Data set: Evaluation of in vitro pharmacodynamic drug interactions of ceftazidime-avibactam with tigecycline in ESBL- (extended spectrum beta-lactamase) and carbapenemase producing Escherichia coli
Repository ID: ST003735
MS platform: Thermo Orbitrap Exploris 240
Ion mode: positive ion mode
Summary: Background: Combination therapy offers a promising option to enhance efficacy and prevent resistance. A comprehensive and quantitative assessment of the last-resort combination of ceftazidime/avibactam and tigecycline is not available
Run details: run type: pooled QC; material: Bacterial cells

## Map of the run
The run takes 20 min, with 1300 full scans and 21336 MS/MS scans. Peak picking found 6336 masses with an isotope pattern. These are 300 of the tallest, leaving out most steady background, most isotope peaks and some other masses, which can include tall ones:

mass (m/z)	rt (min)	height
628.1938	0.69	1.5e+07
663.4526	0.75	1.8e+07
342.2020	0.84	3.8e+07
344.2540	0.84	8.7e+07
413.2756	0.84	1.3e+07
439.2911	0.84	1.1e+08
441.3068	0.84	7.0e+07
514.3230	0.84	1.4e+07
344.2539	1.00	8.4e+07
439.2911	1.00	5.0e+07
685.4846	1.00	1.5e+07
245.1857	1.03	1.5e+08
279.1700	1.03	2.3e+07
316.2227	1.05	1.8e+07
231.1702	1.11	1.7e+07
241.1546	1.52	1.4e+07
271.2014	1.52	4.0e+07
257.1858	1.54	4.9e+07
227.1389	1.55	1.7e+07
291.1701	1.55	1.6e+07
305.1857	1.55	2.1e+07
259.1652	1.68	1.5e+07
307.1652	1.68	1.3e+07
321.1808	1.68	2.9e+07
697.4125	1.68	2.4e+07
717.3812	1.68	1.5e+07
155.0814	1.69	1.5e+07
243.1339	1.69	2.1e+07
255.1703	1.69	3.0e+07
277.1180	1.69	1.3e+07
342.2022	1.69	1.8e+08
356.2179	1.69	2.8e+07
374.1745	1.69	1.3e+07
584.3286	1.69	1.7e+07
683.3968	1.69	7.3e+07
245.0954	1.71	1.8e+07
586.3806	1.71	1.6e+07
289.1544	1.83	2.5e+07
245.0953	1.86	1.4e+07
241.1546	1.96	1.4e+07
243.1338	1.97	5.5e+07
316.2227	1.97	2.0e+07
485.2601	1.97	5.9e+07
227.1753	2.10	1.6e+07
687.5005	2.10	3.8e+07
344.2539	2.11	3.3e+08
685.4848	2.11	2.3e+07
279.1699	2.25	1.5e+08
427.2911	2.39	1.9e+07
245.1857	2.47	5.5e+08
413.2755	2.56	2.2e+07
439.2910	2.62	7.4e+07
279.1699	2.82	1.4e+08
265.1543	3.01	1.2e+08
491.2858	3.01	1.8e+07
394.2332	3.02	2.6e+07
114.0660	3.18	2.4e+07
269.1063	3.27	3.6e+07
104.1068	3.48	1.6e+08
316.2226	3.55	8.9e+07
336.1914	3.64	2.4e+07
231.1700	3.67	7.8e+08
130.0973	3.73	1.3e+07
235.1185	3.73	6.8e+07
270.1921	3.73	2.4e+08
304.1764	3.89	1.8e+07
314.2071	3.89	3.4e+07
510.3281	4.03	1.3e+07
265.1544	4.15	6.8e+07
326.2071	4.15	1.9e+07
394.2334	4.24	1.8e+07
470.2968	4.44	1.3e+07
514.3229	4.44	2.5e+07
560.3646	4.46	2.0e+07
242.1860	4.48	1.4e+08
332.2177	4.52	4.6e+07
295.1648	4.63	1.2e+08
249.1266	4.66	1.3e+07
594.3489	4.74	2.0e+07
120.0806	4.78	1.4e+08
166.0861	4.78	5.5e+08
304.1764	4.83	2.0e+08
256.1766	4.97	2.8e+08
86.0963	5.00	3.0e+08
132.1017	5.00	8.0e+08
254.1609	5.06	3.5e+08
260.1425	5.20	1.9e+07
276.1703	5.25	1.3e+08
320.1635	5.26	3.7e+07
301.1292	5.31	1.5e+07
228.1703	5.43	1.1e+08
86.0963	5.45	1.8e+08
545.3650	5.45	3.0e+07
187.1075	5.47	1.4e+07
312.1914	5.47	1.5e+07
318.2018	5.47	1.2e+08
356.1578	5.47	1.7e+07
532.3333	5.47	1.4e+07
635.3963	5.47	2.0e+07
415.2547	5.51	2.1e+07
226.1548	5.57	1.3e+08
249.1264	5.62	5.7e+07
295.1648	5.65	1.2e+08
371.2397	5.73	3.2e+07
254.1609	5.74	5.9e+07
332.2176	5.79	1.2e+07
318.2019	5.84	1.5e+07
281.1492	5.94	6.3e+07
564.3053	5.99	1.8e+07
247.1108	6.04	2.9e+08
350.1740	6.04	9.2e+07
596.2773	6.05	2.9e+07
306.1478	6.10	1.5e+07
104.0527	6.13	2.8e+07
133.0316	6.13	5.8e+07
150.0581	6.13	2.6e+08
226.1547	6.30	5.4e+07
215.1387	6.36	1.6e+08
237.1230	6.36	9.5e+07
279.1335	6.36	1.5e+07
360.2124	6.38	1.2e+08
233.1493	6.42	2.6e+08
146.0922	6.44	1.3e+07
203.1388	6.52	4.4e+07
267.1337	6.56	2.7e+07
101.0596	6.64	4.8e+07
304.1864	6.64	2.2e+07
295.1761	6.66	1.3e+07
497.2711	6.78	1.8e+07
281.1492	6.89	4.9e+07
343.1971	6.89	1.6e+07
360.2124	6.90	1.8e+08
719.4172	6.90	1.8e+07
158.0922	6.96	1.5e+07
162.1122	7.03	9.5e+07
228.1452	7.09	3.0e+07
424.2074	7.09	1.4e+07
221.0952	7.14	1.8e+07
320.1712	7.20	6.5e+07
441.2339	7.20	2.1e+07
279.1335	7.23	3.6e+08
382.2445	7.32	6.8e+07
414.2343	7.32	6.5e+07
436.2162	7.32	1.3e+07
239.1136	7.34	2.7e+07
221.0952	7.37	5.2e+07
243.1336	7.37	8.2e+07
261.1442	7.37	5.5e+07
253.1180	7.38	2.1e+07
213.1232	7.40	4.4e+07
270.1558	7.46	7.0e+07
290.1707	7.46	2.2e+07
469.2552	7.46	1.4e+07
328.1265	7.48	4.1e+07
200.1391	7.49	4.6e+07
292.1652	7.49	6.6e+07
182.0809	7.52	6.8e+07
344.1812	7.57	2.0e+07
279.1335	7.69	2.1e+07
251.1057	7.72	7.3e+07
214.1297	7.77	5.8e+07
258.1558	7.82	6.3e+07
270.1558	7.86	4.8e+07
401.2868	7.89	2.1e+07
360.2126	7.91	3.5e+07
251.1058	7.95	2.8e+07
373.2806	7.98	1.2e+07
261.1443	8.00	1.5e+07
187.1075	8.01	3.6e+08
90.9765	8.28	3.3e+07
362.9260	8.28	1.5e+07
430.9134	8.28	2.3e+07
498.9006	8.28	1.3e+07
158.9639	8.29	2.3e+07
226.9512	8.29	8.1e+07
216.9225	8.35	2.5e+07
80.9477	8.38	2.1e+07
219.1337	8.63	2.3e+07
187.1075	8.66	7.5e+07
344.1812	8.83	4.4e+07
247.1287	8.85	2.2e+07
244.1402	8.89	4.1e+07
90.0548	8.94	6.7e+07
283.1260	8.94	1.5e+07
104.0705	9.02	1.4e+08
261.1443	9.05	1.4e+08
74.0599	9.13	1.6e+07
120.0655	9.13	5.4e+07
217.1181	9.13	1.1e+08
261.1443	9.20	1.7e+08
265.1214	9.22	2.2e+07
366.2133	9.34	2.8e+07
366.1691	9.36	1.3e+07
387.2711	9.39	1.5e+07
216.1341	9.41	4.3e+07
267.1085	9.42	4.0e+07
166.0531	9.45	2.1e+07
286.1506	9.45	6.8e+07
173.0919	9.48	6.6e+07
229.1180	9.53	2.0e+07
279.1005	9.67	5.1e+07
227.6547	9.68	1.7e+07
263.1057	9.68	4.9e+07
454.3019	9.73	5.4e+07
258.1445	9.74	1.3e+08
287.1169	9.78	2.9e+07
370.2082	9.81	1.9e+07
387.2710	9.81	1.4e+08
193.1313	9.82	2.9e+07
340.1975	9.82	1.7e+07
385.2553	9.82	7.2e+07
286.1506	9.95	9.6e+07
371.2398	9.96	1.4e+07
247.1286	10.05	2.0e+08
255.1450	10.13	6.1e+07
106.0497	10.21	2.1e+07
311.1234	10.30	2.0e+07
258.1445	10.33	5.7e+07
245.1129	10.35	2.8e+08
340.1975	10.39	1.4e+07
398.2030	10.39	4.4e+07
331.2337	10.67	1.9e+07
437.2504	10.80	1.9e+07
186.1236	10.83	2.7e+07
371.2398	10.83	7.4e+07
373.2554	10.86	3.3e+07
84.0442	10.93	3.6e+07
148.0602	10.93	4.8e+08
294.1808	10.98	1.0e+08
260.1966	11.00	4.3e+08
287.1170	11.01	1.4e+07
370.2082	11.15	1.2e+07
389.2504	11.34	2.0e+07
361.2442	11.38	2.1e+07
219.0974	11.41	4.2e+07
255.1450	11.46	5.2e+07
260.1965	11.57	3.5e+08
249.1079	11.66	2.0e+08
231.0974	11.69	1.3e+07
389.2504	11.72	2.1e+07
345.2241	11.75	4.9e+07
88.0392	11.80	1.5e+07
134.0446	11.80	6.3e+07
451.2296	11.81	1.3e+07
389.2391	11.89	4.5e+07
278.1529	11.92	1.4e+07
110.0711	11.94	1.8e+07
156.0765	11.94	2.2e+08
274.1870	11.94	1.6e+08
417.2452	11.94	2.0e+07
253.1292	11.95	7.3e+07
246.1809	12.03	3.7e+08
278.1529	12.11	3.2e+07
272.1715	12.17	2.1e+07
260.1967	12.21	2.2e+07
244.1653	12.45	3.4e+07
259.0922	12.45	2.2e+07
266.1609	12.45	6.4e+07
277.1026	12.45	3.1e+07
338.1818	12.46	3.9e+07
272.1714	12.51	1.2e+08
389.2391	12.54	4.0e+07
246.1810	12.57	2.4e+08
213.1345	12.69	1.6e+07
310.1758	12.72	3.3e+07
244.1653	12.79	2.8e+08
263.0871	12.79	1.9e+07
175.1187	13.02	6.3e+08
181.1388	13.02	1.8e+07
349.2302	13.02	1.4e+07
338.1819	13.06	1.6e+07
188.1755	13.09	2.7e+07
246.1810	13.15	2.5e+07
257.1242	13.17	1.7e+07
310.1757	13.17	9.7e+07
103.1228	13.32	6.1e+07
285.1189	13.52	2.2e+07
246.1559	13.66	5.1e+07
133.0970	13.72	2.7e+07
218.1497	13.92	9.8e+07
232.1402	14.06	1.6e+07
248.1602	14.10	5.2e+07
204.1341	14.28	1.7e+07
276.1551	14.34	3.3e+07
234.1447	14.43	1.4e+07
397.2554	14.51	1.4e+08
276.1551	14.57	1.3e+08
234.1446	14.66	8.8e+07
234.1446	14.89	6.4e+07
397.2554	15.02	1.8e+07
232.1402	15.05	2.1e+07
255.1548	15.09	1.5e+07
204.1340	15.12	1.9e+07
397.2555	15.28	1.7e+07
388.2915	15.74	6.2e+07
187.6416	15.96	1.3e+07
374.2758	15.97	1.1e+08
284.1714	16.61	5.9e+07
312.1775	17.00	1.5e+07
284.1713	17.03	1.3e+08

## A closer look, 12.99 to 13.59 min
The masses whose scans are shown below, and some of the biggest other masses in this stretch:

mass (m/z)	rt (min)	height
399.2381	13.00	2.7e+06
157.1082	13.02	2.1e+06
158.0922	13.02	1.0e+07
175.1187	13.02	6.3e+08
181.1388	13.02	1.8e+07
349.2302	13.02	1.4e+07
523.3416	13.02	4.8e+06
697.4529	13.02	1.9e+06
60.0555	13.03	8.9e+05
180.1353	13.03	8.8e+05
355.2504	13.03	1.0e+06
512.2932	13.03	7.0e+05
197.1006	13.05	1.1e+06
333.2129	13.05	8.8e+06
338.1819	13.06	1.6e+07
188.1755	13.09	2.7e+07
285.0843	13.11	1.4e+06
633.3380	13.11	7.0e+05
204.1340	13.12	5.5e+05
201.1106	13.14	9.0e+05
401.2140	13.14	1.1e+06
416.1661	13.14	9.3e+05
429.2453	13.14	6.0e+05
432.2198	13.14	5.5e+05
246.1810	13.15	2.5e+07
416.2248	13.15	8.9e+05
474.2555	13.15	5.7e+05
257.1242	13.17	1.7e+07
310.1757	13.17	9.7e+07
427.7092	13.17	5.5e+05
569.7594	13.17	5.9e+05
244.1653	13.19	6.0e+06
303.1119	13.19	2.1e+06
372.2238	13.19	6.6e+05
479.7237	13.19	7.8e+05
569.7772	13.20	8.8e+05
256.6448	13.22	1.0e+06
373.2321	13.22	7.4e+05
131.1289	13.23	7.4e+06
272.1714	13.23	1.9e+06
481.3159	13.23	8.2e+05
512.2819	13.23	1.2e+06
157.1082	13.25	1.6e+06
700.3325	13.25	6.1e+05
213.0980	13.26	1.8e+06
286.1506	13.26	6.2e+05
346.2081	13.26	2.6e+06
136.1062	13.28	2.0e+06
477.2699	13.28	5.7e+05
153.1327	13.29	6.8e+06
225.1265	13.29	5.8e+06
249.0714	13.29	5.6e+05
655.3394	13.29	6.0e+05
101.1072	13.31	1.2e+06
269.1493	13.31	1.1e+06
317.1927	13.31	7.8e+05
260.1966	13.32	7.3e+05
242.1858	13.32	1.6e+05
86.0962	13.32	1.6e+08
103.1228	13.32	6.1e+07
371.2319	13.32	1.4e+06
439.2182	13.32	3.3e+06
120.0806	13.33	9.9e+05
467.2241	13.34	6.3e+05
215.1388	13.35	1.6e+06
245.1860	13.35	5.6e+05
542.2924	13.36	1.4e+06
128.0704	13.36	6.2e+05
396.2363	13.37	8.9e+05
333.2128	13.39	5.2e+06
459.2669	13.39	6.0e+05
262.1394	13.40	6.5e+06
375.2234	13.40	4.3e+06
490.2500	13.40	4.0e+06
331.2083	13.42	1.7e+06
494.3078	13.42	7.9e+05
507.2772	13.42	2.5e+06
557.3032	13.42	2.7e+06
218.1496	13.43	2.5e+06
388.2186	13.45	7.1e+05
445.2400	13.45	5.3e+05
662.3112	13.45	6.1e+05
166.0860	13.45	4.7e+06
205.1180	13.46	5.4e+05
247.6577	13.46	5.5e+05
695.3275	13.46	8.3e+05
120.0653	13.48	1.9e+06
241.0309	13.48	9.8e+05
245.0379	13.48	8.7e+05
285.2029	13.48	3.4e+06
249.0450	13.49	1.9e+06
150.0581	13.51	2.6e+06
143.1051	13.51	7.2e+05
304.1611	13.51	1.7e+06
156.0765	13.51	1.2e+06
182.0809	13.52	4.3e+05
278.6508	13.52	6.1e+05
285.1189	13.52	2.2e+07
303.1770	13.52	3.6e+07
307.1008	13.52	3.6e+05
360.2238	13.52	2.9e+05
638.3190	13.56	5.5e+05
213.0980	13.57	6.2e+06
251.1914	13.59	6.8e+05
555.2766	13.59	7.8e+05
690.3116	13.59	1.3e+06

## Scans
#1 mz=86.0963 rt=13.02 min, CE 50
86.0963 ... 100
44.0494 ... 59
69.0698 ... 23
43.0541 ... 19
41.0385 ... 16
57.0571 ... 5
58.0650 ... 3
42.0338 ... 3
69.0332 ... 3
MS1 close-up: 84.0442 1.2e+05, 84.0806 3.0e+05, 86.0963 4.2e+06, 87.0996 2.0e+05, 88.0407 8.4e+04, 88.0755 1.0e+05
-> The ion is C5H12N+. May be an in-source fragment.
Peak formulas, by exact mass:
- m/z 41.0385 C3H5+ (C2H7N lost)
- m/z 42.0338 C2H4N+ (C3H8 lost)
- m/z 43.0541 C3H7+ (C2H5N lost)
- m/z 44.0494 C2H6N+ (C3H6 lost)
- m/z 58.0650 C3H8N+ (C2H4 lost)
- m/z 69.0698 C5H9+ (NH3 lost)
- m/z 86.0963 C5H12N+ (precursor)

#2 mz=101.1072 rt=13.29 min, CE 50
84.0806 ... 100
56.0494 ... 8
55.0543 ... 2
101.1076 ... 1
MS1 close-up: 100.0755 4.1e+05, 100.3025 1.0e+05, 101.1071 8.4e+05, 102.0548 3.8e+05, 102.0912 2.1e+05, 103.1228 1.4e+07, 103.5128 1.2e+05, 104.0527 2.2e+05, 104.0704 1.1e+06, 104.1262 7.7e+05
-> Likely formula C5H12N2 ([M+H]+, ion C5H13N2+).
Peak formulas, by exact mass:
- m/z 56.0494 C3H6N+ (C2H7N lost)
- m/z 84.0806 C5H10N+ (NH3 lost)
- m/z 101.1076 C5H13N2+ (precursor)
Chance of each structure for C5H12N2 [M+H]+:
- 17% piperidin-3-amine, NC1CCCNC1
- 12% piperidin-4-amine, NC1CCNCC1
- 11% NCC1CCCN1
- 60% other

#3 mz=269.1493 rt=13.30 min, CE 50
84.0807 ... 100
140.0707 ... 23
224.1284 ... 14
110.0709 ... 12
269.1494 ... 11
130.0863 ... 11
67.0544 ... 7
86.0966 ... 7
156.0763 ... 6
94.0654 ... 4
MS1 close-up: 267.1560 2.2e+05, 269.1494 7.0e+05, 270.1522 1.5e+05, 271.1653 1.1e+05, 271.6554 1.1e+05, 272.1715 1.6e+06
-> Ion formula probably C13H21N2O4+. Likely class: Carboxylic acids and derivatives.
Peak formulas, by exact mass:
- m/z 67.0544 C5H7+
- m/z 84.0807 C5H10N+
- m/z 86.0966 C5H12N+
- m/z 94.0654 C6H8N+
- m/z 130.0863 C6H12NO2+
- m/z 140.0707 C7H10NO2+
- m/z 224.1284 C12H18NO3+ (CH3NO lost)
- m/z 269.1494 C13H21N2O4+ (precursor)

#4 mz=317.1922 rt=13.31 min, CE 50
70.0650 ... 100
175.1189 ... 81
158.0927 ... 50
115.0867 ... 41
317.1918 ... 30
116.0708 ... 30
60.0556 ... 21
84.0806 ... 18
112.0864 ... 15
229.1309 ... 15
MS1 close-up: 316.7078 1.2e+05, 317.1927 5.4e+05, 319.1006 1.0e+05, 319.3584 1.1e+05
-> Likely formula C12H24N6O4 ([M+H]+, ion C12H25N6O4+).
Peak formulas, by exact mass:
- m/z 70.0650 C4H8N+
- m/z 84.0806 C5H10N+
- m/z 112.0864 C5H10N3+
- m/z 115.0867 C5H11N2O+
- m/z 116.0708 C5H10NO2+
- m/z 158.0927 C6H12N3O2+
- m/z 175.1189 C6H15N4O2+
- m/z 317.1918 C12H25N6O4+ (precursor)
Chance of each structure for C12H24N6O4 [M+H]+:
- 39% alanylalanylarginine, CC(N)C(=O)NC(C)C(=O)NC(CCCN=C(N)N)C(=O)O
- 61% other

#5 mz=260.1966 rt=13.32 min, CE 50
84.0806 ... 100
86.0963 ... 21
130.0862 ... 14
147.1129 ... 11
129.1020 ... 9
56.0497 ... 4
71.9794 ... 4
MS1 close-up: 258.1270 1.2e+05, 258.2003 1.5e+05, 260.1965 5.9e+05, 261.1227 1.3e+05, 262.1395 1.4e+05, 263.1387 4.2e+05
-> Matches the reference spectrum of H-Lys-Leu-OH. Formula C12H25N3O3, ion [M+H]+, structure CC(C)CC(NC(=O)C(N)CCCCN)C(=O)O. The spectrum does not separate it from Lysyl-Isoleucine (CCC(C)C(NC(=O)C(N)CCCCN)C(=O)O). Class: Organic acids and derivatives > Carboxylic acids and derivatives.
Peak formulas, by exact mass:
- m/z 56.0497 C3H6N+
- m/z 84.0806 C5H10N+
- m/z 86.0963 C5H12N+
- m/z 129.1020 C6H13N2O+
- m/z 130.0862 C6H12NO2+
- m/z 147.1129 C6H15N2O2+

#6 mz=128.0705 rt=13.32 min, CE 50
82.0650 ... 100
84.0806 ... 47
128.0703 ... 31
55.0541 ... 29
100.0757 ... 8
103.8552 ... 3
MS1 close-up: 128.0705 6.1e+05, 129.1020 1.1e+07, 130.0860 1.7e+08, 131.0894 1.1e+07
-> The ion is C6H10NO2+.
Peak formulas, by exact mass:
- m/z 55.0541 C4H7+ (C2H3NO2 lost)
- m/z 82.0650 C5H8N+ (CH2O2 lost)
- m/z 84.0806 C5H10N+ (CO2 lost)
- m/z 100.0757 C5H10NO+ (CO lost)
- m/z 128.0703 C6H10NO2+ (precursor)
Chance of each structure for C6H9NO2 [M+H]+:
- 14% 2,3,4,5-tetrahydropyridine-2-carboxylic acid, O=C(O)C1CCCC=N1
- 86% other

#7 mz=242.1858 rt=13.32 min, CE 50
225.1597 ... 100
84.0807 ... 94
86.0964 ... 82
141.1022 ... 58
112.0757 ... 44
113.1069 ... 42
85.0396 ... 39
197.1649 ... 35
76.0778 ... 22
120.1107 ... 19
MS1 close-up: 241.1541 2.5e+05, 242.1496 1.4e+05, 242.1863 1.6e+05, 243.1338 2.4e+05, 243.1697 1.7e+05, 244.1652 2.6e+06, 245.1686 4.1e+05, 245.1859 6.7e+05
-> Likely formula C12H23N3O2 ([M+H]+, ion C12H24N3O2+).
Peak formulas, by exact mass:
- m/z 84.0807 C5H10N+
- m/z 85.0396 C3H5N2O+
- m/z 86.0964 C5H12N+
- m/z 112.0757 C6H10NO+
- m/z 113.1069 C6H13N2+
- m/z 141.1022 C7H13N2O+
- m/z 197.1649 C11H21N2O+ (CH3NO lost)
- m/z 225.1597 C12H21N2O2+ (NH3 lost)
Chance of each structure for C12H23N3O2 [M+H]+:
- 34% 3-(4-aminobutyl)-6-(2-methylpropyl)piperazine-2,5-dione, CC(C)CC1NC(=O)C(CCCCN)NC1=O
- 12% 3-(4-aminobutyl)-6-[(2S)-butan-2-yl]piperazine-2,5-dione, CCC(C)C1NC(=O)C(CCCCN)NC1=O (in silico)
- 54% other

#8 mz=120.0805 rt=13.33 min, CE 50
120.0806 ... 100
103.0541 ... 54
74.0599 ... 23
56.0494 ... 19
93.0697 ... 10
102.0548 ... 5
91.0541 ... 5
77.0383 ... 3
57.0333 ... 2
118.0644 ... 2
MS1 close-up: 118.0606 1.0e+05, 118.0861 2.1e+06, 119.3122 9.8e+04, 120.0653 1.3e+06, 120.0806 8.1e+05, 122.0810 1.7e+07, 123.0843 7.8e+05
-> The ion is C8H10N+. May be an in-source fragment.
Peak formulas, by exact mass:
- m/z 56.0494 C3H6N+ (C5H4 lost)
- m/z 77.0383 C6H5+ (C2H5N lost)
- m/z 91.0541 C7H7+ (CH3N lost)
- m/z 93.0697 C7H9+ (HCN lost)
- m/z 103.0541 C8H7+ (NH3 lost)
- m/z 120.0806 C8H10N+ (precursor)

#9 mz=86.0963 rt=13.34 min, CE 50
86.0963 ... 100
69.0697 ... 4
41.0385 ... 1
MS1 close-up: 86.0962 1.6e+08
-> The ion is C5H12N+.
Peak formulas, by exact mass:
- m/z 41.0385 C3H5+ (C2H7N lost)
- m/z 69.0697 C5H9+ (NH3 lost)
- m/z 86.0963 C5H12N+ (precursor)

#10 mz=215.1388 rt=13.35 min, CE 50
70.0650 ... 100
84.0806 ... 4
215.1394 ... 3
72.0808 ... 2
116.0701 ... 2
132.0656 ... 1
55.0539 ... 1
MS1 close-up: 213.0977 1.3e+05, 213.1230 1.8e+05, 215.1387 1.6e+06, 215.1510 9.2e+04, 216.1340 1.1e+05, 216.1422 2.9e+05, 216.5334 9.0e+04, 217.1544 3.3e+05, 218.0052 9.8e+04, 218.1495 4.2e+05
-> [M+H]+ of C10H18N2O3. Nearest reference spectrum H-Pro-Val-OH, CC(C)C(NC(=O)C1CCCN1)C(=O)O; the fit is partial, so an isomer is as likely. Compound class: Carboxylic acids and derivatives.
Peak formulas, by exact mass:
- m/z 55.0539 C4H7+
- m/z 70.0650 C4H8N+
- m/z 72.0808 C4H10N+
- m/z 84.0806 C5H10N+
- m/z 116.0701 C5H10NO2+ (C5H9NO lost)
- m/z 215.1394 C10H19N2O3+ (precursor)

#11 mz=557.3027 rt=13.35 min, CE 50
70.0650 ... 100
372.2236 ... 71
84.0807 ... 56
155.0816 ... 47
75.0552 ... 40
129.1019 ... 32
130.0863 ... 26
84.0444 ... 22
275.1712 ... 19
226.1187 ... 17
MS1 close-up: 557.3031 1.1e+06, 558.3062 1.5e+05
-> Likely formula C23H40N8O8 ([M+H]+, ion C23H41N8O8+). Likely class: Carboxylic acids and derivatives.
Peak formulas, by exact mass:
- m/z 70.0650 C4H8N+
- m/z 75.0552 C2H7N2O+
- m/z 84.0444 C4H6NO+
- m/z 84.0807 C5H10N+
- m/z 129.1019 C6H13N2O+
- m/z 130.0863 C6H12NO2+
- m/z 155.0816 C7H11N2O2+
- m/z 226.1187 C10H16N3O3+
- m/z 275.1712 C11H23N4O4+
- m/z 372.2236 C16H30N5O5+
Chance of each structure for C23H40N8O8 [M+H]+:
- 16% CC(NC(=O)CNC(=O)C1CCCN1C(=O)C(CCC(N)=O)NC(=O)CN)C(=O)NC(CCCCN)C(=O)O (in silico)
- 84% other

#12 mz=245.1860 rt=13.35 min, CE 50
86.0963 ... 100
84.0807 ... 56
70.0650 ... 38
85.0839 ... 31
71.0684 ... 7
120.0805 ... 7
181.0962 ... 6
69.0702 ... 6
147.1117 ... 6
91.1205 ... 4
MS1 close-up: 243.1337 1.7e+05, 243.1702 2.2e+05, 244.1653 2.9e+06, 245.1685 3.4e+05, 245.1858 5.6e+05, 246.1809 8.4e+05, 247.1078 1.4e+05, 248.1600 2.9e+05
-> Likely formula C12H24N2O3 ([M+H]+, ion C12H25N2O3+). Likely class: Carboxylic acids and derivatives.
Peak formulas, by exact mass:
- m/z 69.0702 C5H9+
- m/z 70.0650 C4H8N+
- m/z 84.0807 C5H10N+
- m/z 86.0963 C5H12N+
- m/z 120.0805 C8H10N+
- m/z 147.1117 C6H15N2O2+ (C6H10O lost)

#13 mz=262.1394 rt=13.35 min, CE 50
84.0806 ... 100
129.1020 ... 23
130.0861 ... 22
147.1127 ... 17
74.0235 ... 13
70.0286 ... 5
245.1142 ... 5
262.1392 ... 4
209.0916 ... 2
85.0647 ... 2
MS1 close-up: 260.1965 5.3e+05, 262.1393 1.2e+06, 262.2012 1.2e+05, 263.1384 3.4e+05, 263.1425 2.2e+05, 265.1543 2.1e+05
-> Likely formula C10H19N3O5 ([M+H]+, ion C10H20N3O5+). Likely class: Carboxylic acids and derivatives.
Peak formulas, by exact mass:
- m/z 70.0286 C3H4NO+
- m/z 74.0235 C2H4NO2+
- m/z 84.0806 C5H10N+
- m/z 129.1020 C6H13N2O+
- m/z 130.0861 C6H12NO2+
- m/z 147.1127 C6H15N2O2+
- m/z 262.1392 C10H20N3O5+ (precursor)
Chance of each structure for C10H19N3O5 [M+H]+:
- 48% Aspartylysine, NCCCCC(NC(=O)CC(N)C(=O)O)C(=O)O
- 3% Alpha-Aspartyl-lysine, NCCCCC(NC(=O)C(N)CC(=O)O)C(=O)O
- 49% other

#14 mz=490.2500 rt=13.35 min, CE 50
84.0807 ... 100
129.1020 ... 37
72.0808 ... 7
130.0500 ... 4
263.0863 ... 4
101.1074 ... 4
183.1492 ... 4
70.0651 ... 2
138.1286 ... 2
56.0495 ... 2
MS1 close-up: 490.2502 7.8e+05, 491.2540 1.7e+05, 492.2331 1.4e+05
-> Likely formula C20H35N5O9 ([M+H]+, ion C20H36N5O9+).
Peak formulas, by exact mass:
- m/z 72.0808 C4H10N+
- m/z 84.0807 C5H10N+
- m/z 101.1074 C5H13N2+
- m/z 129.1020 C6H13N2O+
- m/z 130.0500 C5H8NO3+
- m/z 263.0863 C9H15N2O7+

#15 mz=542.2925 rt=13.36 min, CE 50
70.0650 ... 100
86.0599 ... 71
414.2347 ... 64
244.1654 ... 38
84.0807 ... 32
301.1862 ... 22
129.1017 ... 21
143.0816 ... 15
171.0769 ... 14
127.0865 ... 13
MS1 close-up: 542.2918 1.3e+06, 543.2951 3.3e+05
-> Likely formula C23H39N7O8 ([M+H]+, ion C23H40N7O8+). Likely class: Polypeptides.
Peak formulas, by exact mass:
- m/z 70.0650 C4H8N+
- m/z 84.0807 C5H10N+
- m/z 86.0599 C4H8NO+
- m/z 127.0865 C6H11N2O+
- m/z 129.1017 C6H13N2O+
- m/z 143.0816 C6H11N2O2+
- m/z 171.0769 C7H11N2O3+
- m/z 244.1654 C11H22N3O3+
- m/z 301.1862 C13H25N4O4+
- m/z 414.2347 C18H32N5O6+
Chance of each structure for C23H39N7O8 [M+H]+:
- 12% CC(NC(=O)CN)C(=O)N1CC(O)CC1C(=O)NCC(=O)N1CCCC1C(=O)NC(CCCCN)C(=O)O (in silico)
- 88% other

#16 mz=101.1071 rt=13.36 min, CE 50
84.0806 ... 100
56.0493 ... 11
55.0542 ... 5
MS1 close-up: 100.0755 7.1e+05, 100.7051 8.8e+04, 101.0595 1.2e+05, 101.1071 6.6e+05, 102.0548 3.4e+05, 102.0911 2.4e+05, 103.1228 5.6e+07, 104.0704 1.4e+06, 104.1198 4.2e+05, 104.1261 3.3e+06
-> Likely formula C5H12N2 ([M+H]+, ion C5H13N2+).
Peak formulas, by exact mass:
- m/z 55.0542 C4H7+ (CH6N2 lost)
- m/z 56.0493 C3H6N+ (C2H7N lost)
- m/z 84.0806 C5H10N+ (NH3 lost)
Chance of each structure for C5H12N2 [M+H]+:
- 17% piperidin-3-amine, NC1CCCNC1
- 12% piperidin-4-amine, NC1CCNCC1
- 11% NCC1CCCN1
- 60% other

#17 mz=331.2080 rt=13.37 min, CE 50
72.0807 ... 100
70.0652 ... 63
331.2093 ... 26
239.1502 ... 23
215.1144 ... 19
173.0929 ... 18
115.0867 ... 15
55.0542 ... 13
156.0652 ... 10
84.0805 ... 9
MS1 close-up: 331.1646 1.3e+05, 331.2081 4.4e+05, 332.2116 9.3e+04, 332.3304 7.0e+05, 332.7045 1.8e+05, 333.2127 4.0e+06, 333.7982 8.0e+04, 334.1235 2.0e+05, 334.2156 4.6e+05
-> Likely formula C13H26N6O4 ([M+H]+, ion C13H27N6O4+). Likely class: Polypeptides.
Peak formulas, by exact mass:
- m/z 55.0542 C4H7+
- m/z 70.0652 C4H8N+
- m/z 72.0807 C4H10N+
- m/z 84.0805 C5H10N+
- m/z 115.0867 C5H11N2O+
- m/z 156.0652 C7H10NO3+
- m/z 215.1144 C8H15N4O3+
- m/z 239.1502 C11H19N4O2+ (C2H8N2O2 lost)
- m/z 331.2093 C13H27N6O4+ (precursor)

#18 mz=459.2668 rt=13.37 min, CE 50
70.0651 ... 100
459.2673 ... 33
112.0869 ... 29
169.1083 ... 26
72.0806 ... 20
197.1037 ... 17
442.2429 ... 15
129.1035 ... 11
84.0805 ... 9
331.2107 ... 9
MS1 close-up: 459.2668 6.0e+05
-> Likely formula C18H34N8O6 ([M+H]+, ion C18H35N8O6+). Likely class: Polypeptides.
Peak formulas, by exact mass:
- m/z 70.0651 C4H8N+
- m/z 72.0806 C4H10N+
- m/z 84.0805 C5H10N+
- m/z 112.0869 C5H10N3+
- m/z 169.1083 C7H13N4O+
- m/z 197.1037 C8H13N4O2+
- m/z 459.2673 C18H35N8O6+ (precursor)

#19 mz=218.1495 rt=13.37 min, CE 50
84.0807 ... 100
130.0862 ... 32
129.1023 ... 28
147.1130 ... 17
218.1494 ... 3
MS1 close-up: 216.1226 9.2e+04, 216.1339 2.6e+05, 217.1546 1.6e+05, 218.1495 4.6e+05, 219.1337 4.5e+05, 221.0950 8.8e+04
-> The ion is C9H20N3O3+. Likely class: Carboxylic acids and derivatives.
Peak formulas, by exact mass:
- m/z 84.0807 C5H10N+
- m/z 129.1023 C6H13N2O+ (C3H7NO2 lost)
- m/z 130.0862 C6H12NO2+ (C3H8N2O lost)
- m/z 147.1130 C6H15N2O2+ (C3H5NO lost)
- m/z 218.1494 C9H20N3O3+ (precursor)

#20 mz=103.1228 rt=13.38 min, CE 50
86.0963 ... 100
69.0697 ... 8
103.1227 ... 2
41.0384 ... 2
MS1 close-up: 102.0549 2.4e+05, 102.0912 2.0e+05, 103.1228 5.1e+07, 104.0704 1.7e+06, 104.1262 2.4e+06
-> Cadaverine, NCCCCCN; C5H14N2, [M+H]+. No standard was run. Likely class: Organonitrogen compounds.
Peak formulas, by exact mass:
- m/z 86.0963 C5H12N+ (NH3 lost)
- m/z 103.1227 C5H15N2+ (precursor)
Chance of each structure for C5H14N2 [M+H]+:
- 91% Cadaverine, NCCCCCN
- 9% other

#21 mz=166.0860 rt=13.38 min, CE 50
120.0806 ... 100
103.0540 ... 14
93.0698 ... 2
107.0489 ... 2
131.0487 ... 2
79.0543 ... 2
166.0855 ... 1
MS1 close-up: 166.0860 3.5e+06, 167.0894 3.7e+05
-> Level 2: Phenylalanine | C9H11NO2 | [M+H]+ | NC(Cc1ccccc1)C(=O)O. Class: Organic acids and derivatives / Carboxylic acids and derivatives.
Peak formulas, by exact mass:
- m/z 79.0543 C6H7+ (C3H5NO2 lost)
- m/z 93.0698 C7H9+ (C2H3NO2 lost)
- m/z 103.0540 C8H7+ (CH5NO2 lost)
- m/z 107.0489 C7H7O+ (C2H5NO lost)
- m/z 120.0806 C8H10N+ (CH2O2 lost)
- m/z 131.0487 C9H7O+ (H2O + NH3 lost)
- m/z 166.0855 C9H12NO2+ (precursor)

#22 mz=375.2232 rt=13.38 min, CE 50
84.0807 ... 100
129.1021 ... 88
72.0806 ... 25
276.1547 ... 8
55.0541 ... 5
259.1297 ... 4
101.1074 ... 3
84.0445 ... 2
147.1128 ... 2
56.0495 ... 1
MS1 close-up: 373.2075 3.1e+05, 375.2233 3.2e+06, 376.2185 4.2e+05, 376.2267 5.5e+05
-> Likely formula C16H30N4O6 ([M+H]+, ion C16H31N4O6+).
Peak formulas, by exact mass:
- m/z 55.0541 C4H7+
- m/z 72.0806 C4H10N+
- m/z 84.0807 C5H10N+
- m/z 129.1021 C6H13N2O+
- m/z 276.1547 C11H22N3O5+ (C5H9NO lost)
Chance of each structure for C16H30N4O6 [M+H]+:
- 49% Lys-Glu-Val, CC(C)C(NC(=O)C(CCC(=O)O)NC(=O)C(N)CCCCN)C(=O)O
- 4% Glu-Lys-Val, CC(C)C(NC(=O)C(CCCCN)NC(=O)C(N)CCC(=O)O)C(=O)O
- 47% other

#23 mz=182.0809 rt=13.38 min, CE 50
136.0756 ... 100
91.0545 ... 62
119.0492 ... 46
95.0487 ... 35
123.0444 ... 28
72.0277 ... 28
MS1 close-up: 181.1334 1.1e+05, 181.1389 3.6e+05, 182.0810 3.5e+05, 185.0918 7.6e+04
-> Putatively Tyrosine (C9H11NO3, [M+H]+): NC(Cc1ccc(O)cc1)C(=O)O Could also be 3-Hydroxyphenylalanine (NC(Cc1cccc(O)c1)C(=O)O). Class: Carboxylic acids and derivatives.
Peak formulas, by exact mass:
- m/z 91.0545 C7H7+ (C2H5NO3 lost)
- m/z 95.0487 C6H7O+ (C3H5NO2 lost)
- m/z 119.0492 C8H7O+ (CH5NO2 lost)
- m/z 123.0444 C7H7O2+ (C2H5NO lost)
- m/z 136.0756 C8H10NO+ (CH2O2 lost)

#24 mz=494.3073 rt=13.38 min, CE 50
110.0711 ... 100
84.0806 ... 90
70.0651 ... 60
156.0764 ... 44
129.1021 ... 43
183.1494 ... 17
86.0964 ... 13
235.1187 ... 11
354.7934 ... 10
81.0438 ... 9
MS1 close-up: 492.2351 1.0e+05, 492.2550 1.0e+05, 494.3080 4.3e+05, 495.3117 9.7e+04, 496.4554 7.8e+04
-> Likely formula C23H39N7O5 ([M+H]+, ion C23H40N7O5+). Likely class: Polypeptides.
Peak formulas, by exact mass:
- m/z 70.0651 C4H8N+
- m/z 81.0438 C4H5N2+
- m/z 84.0806 C5H10N+
- m/z 86.0964 C5H12N+
- m/z 110.0711 C5H8N3+
- m/z 129.1021 C6H13N2O+
- m/z 156.0764 C6H10N3O2+
- m/z 183.1494 C10H19N2O+
- m/z 235.1187 C11H15N4O2+

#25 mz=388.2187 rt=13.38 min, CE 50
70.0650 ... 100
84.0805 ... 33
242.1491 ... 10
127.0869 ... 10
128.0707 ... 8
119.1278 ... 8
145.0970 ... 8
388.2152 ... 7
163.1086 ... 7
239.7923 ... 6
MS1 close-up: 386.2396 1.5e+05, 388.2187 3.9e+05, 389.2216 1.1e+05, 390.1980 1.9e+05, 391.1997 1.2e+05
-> Likely formula C16H29N5O6 ([M+H]+, ion C16H30N5O6+). Likely class: Polypeptides.
Peak formulas, by exact mass:
- m/z 70.0650 C4H8N+
- m/z 84.0805 C5H10N+
- m/z 127.0869 C6H11N2O+
- m/z 128.0707 C6H10NO2+
- m/z 145.0970 C6H13N2O2+
- m/z 163.1086 C6H15N2O3+
- m/z 242.1491 C11H20N3O3+
- m/z 388.2152 C16H30N5O6+ (precursor)

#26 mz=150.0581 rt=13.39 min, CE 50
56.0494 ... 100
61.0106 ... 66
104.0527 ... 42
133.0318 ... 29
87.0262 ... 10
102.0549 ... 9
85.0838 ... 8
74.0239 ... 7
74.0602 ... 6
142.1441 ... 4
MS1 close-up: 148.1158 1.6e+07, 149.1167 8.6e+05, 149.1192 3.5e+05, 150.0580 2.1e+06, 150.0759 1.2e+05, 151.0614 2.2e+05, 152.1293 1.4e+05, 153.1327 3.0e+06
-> Putatively Methionine (C5H11NO2S, [M+H]+): CSCCC(N)C(=O)O. Compound class: Organic acids and derivatives / Carboxylic acids and derivatives.
Peak formulas, by exact mass:
- m/z 56.0494 C3H6N+ (C2H6O2S lost)
- m/z 61.0106 C2H5S+ (C3H7NO2 lost)
- m/z 74.0239 C2H4NO2+ (C3H8S lost)
- m/z 74.0602 C3H8NO+ (C2H4OS lost)
- m/z 87.0262 C4H7S+ (CH5NO2 lost)
- m/z 102.0549 C4H8NO2+ (CH4S lost)
- m/z 104.0527 C4H10NS+ (CH2O2 lost)
- m/z 133.0318 C5H9O2S+ (NH3 lost)

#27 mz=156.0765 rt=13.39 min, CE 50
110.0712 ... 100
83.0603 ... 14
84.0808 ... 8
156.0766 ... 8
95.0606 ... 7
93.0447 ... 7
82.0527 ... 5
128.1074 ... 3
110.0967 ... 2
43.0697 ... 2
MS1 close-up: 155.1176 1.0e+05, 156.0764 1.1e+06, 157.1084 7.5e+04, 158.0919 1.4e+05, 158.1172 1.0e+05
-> [M+H]+ of histidine (C6H9N3O2); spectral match. NC(Cc1cnc[nH]1)C(=O)O Isomers are not excluded. Compound class: Organic acids and derivatives > Carboxylic acids and derivatives.
Peak formulas, by exact mass:
- m/z 83.0603 C4H7N2+ from *Cc1cnc[nH]1
- m/z 93.0447 C5H5N2+ (CH5NO2 lost)
- m/z 95.0606 C5H7N2+ (CH3NO2 lost)
- m/z 110.0712 C5H8N3+ histidine immonium
- m/z 156.0766 C6H10N3O2+ (precursor)

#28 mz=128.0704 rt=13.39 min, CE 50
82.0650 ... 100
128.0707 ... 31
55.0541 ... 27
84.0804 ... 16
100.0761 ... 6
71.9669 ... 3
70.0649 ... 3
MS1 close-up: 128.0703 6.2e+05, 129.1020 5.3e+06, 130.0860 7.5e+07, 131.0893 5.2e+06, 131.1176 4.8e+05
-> The ion is C6H10NO2+.
Peak formulas, by exact mass:
- m/z 55.0541 C4H7+ (C2H3NO2 lost)
- m/z 82.0650 C5H8N+ (CH2O2 lost)
- m/z 84.0804 C5H10N+ (CO2 lost)
- m/z 100.0761 C5H10NO+ (CO lost)
- m/z 128.0707 C6H10NO2+ (precursor)
Chance of each structure for C6H9NO2 [M+H]+:
- 14% 2,3,4,5-tetrahydropyridine-2-carboxylic acid, O=C(O)C1CCCC=N1
- 86% other

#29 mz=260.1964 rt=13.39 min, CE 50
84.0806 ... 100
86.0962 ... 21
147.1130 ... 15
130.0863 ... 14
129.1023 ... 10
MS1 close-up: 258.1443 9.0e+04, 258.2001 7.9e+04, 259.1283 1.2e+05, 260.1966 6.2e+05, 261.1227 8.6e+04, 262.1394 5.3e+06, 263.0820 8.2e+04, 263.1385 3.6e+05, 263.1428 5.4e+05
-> H-Lys-Leu-OH, C12H25N3O3, [M+H]+, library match (level 2). SMILES CC(C)CC(NC(=O)C(N)CCCCN)C(=O)O Ambiguous: Lysyl-Isoleucine (CCC(C)C(NC(=O)C(N)CCCCN)C(=O)O) fits too. Class: Carboxylic acids and derivatives.
Peak formulas, by exact mass:
- m/z 84.0806 C5H10N+
- m/z 86.0962 C5H12N+
- m/z 129.1023 C6H13N2O+
- m/z 130.0863 C6H12NO2+
- m/z 147.1130 C6H15N2O2+

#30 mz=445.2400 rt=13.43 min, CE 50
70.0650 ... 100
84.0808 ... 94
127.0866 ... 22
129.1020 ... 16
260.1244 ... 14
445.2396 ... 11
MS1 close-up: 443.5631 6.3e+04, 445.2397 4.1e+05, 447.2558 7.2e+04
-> Likely formula C18H32N6O7 ([M+H]+, ion C18H33N6O7+). Likely class: Polypeptides.
Peak formulas, by exact mass:
- m/z 70.0650 C4H8N+
- m/z 84.0808 C5H10N+
- m/z 127.0866 C6H11N2O+
- m/z 129.1020 C6H13N2O+
- m/z 260.1244 C10H18N3O5+
- m/z 445.2396 C18H33N6O7+ (precursor)

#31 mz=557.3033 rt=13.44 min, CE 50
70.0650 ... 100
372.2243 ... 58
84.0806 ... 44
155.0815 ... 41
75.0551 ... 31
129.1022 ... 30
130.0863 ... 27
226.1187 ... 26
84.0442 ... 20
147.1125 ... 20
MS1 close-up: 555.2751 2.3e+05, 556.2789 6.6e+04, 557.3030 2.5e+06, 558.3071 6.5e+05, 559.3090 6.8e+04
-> Likely formula C23H40N8O8 ([M+H]+, ion C23H41N8O8+). Likely class: Carboxylic acids and derivatives.
Peak formulas, by exact mass:
- m/z 70.0650 C4H8N+
- m/z 75.0551 C2H7N2O+
- m/z 84.0442 C4H6NO+
- m/z 84.0806 C5H10N+
- m/z 129.1022 C6H13N2O+
- m/z 130.0863 C6H12NO2+
- m/z 147.1125 C6H15N2O2+
- m/z 155.0815 C7H11N2O2+
- m/z 226.1187 C10H16N3O3+
- m/z 372.2243 C16H30N5O5+
Chance of each structure for C23H40N8O8 [M+H]+:
- 16% CC(NC(=O)CNC(=O)C1CCCN1C(=O)C(CCC(N)=O)NC(=O)CN)C(=O)NC(CCCCN)C(=O)O (in silico)
- 84% other

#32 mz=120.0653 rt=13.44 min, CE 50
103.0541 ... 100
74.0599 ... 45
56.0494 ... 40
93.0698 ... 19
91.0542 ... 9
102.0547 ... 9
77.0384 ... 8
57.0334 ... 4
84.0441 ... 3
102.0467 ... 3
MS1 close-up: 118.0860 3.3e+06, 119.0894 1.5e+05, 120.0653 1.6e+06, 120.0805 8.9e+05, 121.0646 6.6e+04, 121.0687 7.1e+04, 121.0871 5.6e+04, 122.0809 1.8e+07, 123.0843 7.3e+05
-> The ion is C4H10NO3+.

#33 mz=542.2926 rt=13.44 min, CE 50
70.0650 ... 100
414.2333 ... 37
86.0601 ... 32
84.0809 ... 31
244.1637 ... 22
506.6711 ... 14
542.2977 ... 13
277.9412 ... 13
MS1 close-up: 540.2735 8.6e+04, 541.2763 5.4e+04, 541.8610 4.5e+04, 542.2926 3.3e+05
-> Likely formula C23H39N7O8 ([M+H]+, ion C23H40N7O8+). Likely class: Polypeptides.
Peak formulas, by exact mass:
- m/z 70.0650 C4H8N+
- m/z 84.0809 C5H10N+
- m/z 86.0601 C4H8NO+
- m/z 414.2333 C18H32N5O6+
- m/z 542.2977 C23H40N7O8+ (precursor)

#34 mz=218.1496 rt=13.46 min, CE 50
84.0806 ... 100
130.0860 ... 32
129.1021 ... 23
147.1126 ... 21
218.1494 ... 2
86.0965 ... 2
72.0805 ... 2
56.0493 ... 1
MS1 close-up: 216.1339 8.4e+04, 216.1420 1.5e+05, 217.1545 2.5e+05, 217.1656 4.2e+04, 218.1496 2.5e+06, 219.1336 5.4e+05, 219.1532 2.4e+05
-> The ion is C9H20N3O3+. Likely class: Carboxylic acids and derivatives.
Peak formulas, by exact mass:
- m/z 84.0806 C5H10N+
- m/z 129.1021 C6H13N2O+ (C3H7NO2 lost)
- m/z 130.0860 C6H12NO2+ (C3H8N2O lost)
- m/z 147.1126 C6H15N2O2+ (C3H5NO lost)
- m/z 218.1494 C9H20N3O3+ (precursor)

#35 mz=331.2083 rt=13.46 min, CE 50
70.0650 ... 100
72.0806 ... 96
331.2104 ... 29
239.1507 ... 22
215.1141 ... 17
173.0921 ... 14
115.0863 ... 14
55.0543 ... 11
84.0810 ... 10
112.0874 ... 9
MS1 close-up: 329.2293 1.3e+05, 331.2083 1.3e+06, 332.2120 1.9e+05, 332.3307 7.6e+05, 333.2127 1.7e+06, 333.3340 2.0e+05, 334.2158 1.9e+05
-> Likely formula C13H26N6O4 ([M+H]+, ion C13H27N6O4+). Likely class: Polypeptides.
Peak formulas, by exact mass:
- m/z 55.0543 C4H7+
- m/z 70.0650 C4H8N+
- m/z 72.0806 C4H10N+
- m/z 84.0810 C5H10N+
- m/z 112.0874 C5H10N3+
- m/z 115.0863 C5H11N2O+
- m/z 173.0921 C7H13N2O3+
- m/z 215.1141 C8H15N4O3+
- m/z 239.1507 C11H19N4O2+ (C2H8N2O2 lost)
- m/z 331.2104 C13H27N6O4+ (precursor)

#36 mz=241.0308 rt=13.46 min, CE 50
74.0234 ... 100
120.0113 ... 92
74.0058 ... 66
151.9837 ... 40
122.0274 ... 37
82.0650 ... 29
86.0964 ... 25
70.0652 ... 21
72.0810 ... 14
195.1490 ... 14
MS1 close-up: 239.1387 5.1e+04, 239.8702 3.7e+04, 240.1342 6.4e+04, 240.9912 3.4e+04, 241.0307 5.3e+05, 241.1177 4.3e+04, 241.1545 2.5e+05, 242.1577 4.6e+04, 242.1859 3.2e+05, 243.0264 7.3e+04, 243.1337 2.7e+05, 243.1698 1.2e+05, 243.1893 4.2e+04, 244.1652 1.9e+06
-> [M+H]+ of C6H12N2O4S2. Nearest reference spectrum Cystine, NC(CSSCC(N)C(=O)O)C(=O)O; the fit is partial, so an isomer is as likely. Class: Organic acids and derivatives / Carboxylic acids and derivatives.
Peak formulas, by exact mass:
- m/z 74.0058 C2H4NS+
- m/z 74.0234 C2H4NO2+
- m/z 120.0113 C3H6NO2S+
- m/z 122.0274 C3H8NO2S+
- m/z 151.9837 C3H6NO2S2+ (C3H7NO2 lost)

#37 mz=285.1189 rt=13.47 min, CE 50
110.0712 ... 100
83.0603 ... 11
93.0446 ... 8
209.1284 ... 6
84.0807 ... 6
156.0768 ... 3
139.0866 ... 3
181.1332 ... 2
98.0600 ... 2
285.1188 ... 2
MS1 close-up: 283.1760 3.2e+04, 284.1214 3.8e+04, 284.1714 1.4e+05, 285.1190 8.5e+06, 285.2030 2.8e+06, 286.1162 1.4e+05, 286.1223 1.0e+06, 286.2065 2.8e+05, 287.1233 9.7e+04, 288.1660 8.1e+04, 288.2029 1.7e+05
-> Level 3: related to the [M+H]+ ion of N-Acetylhistidine, CC(=O)NC(Cc1cnc[nH]1)C(=O)O, with +C3H5NO2 (+87.0320 Da). That gives C11H16N4O5 ([M+H]+). The link is tentative.
Peak formulas, by exact mass:
- m/z 83.0603 C4H7N2+
- m/z 93.0446 C5H5N2+
- m/z 110.0712 C5H8N3+
- m/z 156.0768 C6H10N3O2+
- m/z 285.1188 C11H17N4O5+ (precursor)

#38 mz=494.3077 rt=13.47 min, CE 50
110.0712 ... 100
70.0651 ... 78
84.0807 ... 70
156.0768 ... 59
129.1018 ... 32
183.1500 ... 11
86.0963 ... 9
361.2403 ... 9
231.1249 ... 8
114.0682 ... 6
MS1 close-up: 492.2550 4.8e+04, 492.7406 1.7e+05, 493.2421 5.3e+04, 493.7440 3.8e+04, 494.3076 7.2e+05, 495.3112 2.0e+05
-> Likely formula C23H39N7O5 ([M+H]+, ion C23H40N7O5+). Likely class: Polypeptides.
Peak formulas, by exact mass:
- m/z 70.0651 C4H8N+
- m/z 84.0807 C5H10N+
- m/z 86.0963 C5H12N+
- m/z 110.0712 C5H8N3+
- m/z 129.1018 C6H13N2O+
- m/z 156.0768 C6H10N3O2+
- m/z 183.1500 C10H19N2O+

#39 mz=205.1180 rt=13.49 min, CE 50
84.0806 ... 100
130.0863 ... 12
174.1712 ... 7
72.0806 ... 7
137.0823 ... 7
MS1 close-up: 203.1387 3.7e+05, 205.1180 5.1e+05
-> Likely formula C8H16N2O4 ([M+H]+, ion C8H17N2O4+). Likely class: Carboxylic acids and derivatives.
Peak formulas, by exact mass:
- m/z 72.0806 C4H10N+
- m/z 84.0806 C5H10N+
- m/z 130.0863 C6H12NO2+ (C2H5NO2 lost)
Chance of each structure for C8H16N2O4 [M+H]+:
- 28% CML - carboxymethyl lysine, NC(CCCCNCC(=O)O)C(=O)O
- 72% other

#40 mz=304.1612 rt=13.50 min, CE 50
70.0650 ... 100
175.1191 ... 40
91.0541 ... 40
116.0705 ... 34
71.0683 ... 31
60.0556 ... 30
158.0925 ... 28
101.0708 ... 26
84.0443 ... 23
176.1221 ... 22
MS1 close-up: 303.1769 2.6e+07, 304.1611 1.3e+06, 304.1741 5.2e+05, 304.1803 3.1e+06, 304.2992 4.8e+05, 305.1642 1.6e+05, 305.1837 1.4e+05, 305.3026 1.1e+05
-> Likely formula C11H21N5O5 ([M+H]+, ion C11H22N5O5+).
Peak formulas, by exact mass:
- m/z 70.0650 C4H8N+
- m/z 84.0443 C4H6NO+
- m/z 91.0541 C7H7+
- m/z 101.0708 C4H9N2O+
- m/z 116.0705 C5H10NO2+
- m/z 158.0925 C6H12N3O2+
- m/z 175.1191 C6H15N4O2+

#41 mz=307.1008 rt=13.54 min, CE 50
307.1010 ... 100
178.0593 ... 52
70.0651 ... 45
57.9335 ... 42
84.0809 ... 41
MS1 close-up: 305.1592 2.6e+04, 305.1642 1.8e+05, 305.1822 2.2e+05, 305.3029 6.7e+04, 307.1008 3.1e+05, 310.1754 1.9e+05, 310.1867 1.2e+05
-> Appears at about the same time as scan 37, and the two masses fit one molecule, C11H16N4O5, as [M+H]+ there and [M+Na]+ here. The ion is then C11H16N4NaO5+.
Peak formulas, by exact mass:
- m/z 70.0651 C4H8N+
- m/z 84.0809 C5H10N+
- m/z 178.0593 C6H9N3NaO2+
- m/z 307.1010 C11H16N4NaO5+ (precursor)

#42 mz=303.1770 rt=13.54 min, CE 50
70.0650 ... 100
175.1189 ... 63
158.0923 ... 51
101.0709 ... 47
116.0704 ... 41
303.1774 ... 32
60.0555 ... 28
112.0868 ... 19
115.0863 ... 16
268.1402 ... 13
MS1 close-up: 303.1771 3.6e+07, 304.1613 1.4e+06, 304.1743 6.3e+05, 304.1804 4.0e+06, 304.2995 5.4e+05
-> The ion is C11H23N6O4+. Likely class: Polypeptides.
Peak formulas, by exact mass:
- m/z 70.0650 C4H8N+
- m/z 101.0709 C4H9N2O+
- m/z 112.0868 C5H10N3+
- m/z 115.0863 C5H11N2O+
- m/z 116.0704 C5H10NO2+
- m/z 158.0923 C6H12N3O2+
- m/z 175.1189 C6H15N4O2+
- m/z 268.1402 C11H18N5O3+ (H2O + NH3 lost)
- m/z 303.1774 C11H23N6O4+ (precursor)

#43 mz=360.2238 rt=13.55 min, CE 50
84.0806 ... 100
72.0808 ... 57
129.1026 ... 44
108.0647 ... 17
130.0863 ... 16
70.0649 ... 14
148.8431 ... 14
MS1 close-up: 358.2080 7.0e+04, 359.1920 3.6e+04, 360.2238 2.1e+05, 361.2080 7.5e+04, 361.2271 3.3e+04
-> Likely formula C15H29N5O5 ([M+H]+, ion C15H30N5O5+).
Peak formulas, by exact mass:
- m/z 70.0649 C4H8N+
- m/z 72.0808 C4H10N+
- m/z 84.0806 C5H10N+
- m/z 108.0647 C3H10NO3+
- m/z 129.1026 C6H13N2O+
- m/z 130.0863 C6H12NO2+

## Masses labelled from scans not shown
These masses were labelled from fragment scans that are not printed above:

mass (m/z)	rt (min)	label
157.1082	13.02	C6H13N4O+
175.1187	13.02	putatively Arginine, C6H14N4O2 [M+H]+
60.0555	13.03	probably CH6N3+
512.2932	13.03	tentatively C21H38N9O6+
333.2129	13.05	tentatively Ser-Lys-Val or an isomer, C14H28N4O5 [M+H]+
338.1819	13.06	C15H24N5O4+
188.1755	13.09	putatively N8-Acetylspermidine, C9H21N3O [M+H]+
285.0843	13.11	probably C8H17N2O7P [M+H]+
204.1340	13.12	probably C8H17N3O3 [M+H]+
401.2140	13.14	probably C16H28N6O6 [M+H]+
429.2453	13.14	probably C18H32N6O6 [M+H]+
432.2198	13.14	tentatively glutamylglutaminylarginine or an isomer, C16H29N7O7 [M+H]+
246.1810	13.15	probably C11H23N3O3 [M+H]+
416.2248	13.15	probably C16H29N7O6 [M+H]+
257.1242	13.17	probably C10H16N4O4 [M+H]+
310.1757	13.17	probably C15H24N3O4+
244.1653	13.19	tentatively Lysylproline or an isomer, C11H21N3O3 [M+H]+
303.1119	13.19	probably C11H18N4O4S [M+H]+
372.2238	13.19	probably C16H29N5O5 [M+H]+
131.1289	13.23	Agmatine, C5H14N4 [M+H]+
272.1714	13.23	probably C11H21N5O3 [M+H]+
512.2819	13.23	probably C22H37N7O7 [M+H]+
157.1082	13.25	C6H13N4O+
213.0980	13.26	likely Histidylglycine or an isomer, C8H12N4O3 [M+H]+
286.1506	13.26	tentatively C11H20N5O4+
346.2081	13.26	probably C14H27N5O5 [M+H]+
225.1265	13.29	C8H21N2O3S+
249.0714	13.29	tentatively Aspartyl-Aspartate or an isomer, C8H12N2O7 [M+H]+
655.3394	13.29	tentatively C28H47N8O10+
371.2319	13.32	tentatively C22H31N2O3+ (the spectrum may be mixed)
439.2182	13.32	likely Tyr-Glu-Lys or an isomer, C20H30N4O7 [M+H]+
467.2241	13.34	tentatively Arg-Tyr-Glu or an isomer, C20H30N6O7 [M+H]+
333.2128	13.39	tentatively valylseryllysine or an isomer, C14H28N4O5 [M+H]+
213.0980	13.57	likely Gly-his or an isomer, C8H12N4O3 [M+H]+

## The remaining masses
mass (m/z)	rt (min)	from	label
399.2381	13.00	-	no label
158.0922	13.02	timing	probably [M+H-NH3]+ of the molecule that gives 175.1187 (putatively Arginine)
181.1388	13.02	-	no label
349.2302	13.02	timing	probably [2M+H]+ of the molecule that gives 175.1187 (putatively Arginine)
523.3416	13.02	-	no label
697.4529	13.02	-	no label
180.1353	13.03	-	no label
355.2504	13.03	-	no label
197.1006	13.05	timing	probably [M+Na]+ of the molecule that gives 175.1187 (putatively Arginine)
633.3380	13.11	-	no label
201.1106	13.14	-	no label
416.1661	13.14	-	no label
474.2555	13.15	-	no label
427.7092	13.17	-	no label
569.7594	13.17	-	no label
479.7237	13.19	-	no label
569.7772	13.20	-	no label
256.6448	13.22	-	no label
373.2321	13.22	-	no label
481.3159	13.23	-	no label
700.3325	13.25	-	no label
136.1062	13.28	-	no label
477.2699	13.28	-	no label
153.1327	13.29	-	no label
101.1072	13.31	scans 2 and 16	probably C5H12N2 [M+H]+
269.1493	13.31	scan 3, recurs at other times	tentatively C13H21N2O4+ (perhaps background, or a peak's tail)
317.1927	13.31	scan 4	probably C12H24N6O4 [M+H]+
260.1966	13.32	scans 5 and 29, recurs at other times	putatively H-Lys-Leu-OH or an isomer, C12H25N3O3 [M+H]+ (perhaps background, or a peak's tail)
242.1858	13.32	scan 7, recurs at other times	probably C12H23N3O2 [M+H]+ (perhaps background, or a peak's tail)
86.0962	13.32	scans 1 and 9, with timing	probably [M+H-NH3]+ of the molecule that gives 103.1228 (Cadaverine)
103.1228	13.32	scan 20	Cadaverine, C5H14N2 [M+H]+
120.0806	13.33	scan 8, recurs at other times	C8H10N+ (perhaps background, or a peak's tail)
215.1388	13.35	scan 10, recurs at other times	tentatively H-Pro-Val-OH or an isomer, C10H18N2O3 [M+H]+ (perhaps background, or a peak's tail)
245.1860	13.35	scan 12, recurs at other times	probably C12H24N2O3 [M+H]+ (perhaps background, or a peak's tail)
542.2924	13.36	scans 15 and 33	probably C23H39N7O8 [M+H]+
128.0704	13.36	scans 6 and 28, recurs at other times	C6H10NO2+ (perhaps background, or a peak's tail)
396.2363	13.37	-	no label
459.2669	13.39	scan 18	probably C18H34N8O6 [M+H]+
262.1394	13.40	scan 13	probably C10H19N3O5 [M+H]+
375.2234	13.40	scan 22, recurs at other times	probably C16H30N4O6 [M+H]+ (perhaps background, or a peak's tail)
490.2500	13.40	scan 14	probably C20H35N5O9 [M+H]+
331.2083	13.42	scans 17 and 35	probably C13H26N6O4 [M+H]+
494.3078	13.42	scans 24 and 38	probably C23H39N7O5 [M+H]+
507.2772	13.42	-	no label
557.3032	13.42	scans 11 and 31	probably C23H40N8O8 [M+H]+
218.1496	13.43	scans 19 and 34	C9H20N3O3+
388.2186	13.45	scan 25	probably C16H29N5O6 [M+H]+
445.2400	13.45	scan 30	probably C18H32N6O7 [M+H]+
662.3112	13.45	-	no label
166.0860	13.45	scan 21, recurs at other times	putatively Phenylalanine, C9H11NO2 [M+H]+ (perhaps background, or a peak's tail)
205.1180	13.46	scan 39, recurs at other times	probably C8H16N2O4 [M+H]+ (perhaps background, or a peak's tail)
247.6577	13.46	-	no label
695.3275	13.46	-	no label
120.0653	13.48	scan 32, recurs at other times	probably C4H10NO3+ (perhaps background, or a peak's tail)
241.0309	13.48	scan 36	tentatively Cystine or an isomer, C6H12N2O4S2 [M+H]+
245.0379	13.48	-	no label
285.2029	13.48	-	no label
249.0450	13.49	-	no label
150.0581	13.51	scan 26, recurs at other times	putatively Methionine, C5H11NO2S [M+H]+ (perhaps background, or a peak's tail)
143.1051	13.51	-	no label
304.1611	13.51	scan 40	probably C11H21N5O5 [M+H]+
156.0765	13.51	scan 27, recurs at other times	putatively histidine, C6H9N3O2 [M+H]+ (perhaps background, or a peak's tail)
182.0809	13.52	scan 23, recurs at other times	putatively Tyrosine or an isomer, C9H11NO3 [M+H]+ (perhaps background, or a peak's tail)
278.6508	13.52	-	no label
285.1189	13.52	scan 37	probably C11H16N4O5 [M+H]+
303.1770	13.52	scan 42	C11H23N6O4+
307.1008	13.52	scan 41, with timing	probably [M+Na]+ of the molecule that gives 285.1189 (C11H16N4O5)
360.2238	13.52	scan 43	probably C15H29N5O5 [M+H]+
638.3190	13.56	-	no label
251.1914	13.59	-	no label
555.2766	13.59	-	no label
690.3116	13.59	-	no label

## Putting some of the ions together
- At 13.02 min, 4 masses probably come from one molecule, putatively Arginine (C6H14N4O2): 175.1187 [M+H]+, 197.1006 [M+Na]+, 349.2302 [2M+H]+ and 158.0922 [M+H-NH3]+.
- At 13.32 min, 2 masses probably come from one molecule, Cadaverine (C5H14N2): 103.1228 [M+H]+ and 86.0962 [M+H-NH3]+.
- At 13.52 min, 2 masses probably come from one molecule, C11H16N4O5: 285.1189 [M+H]+ and 307.1008 [M+Na]+.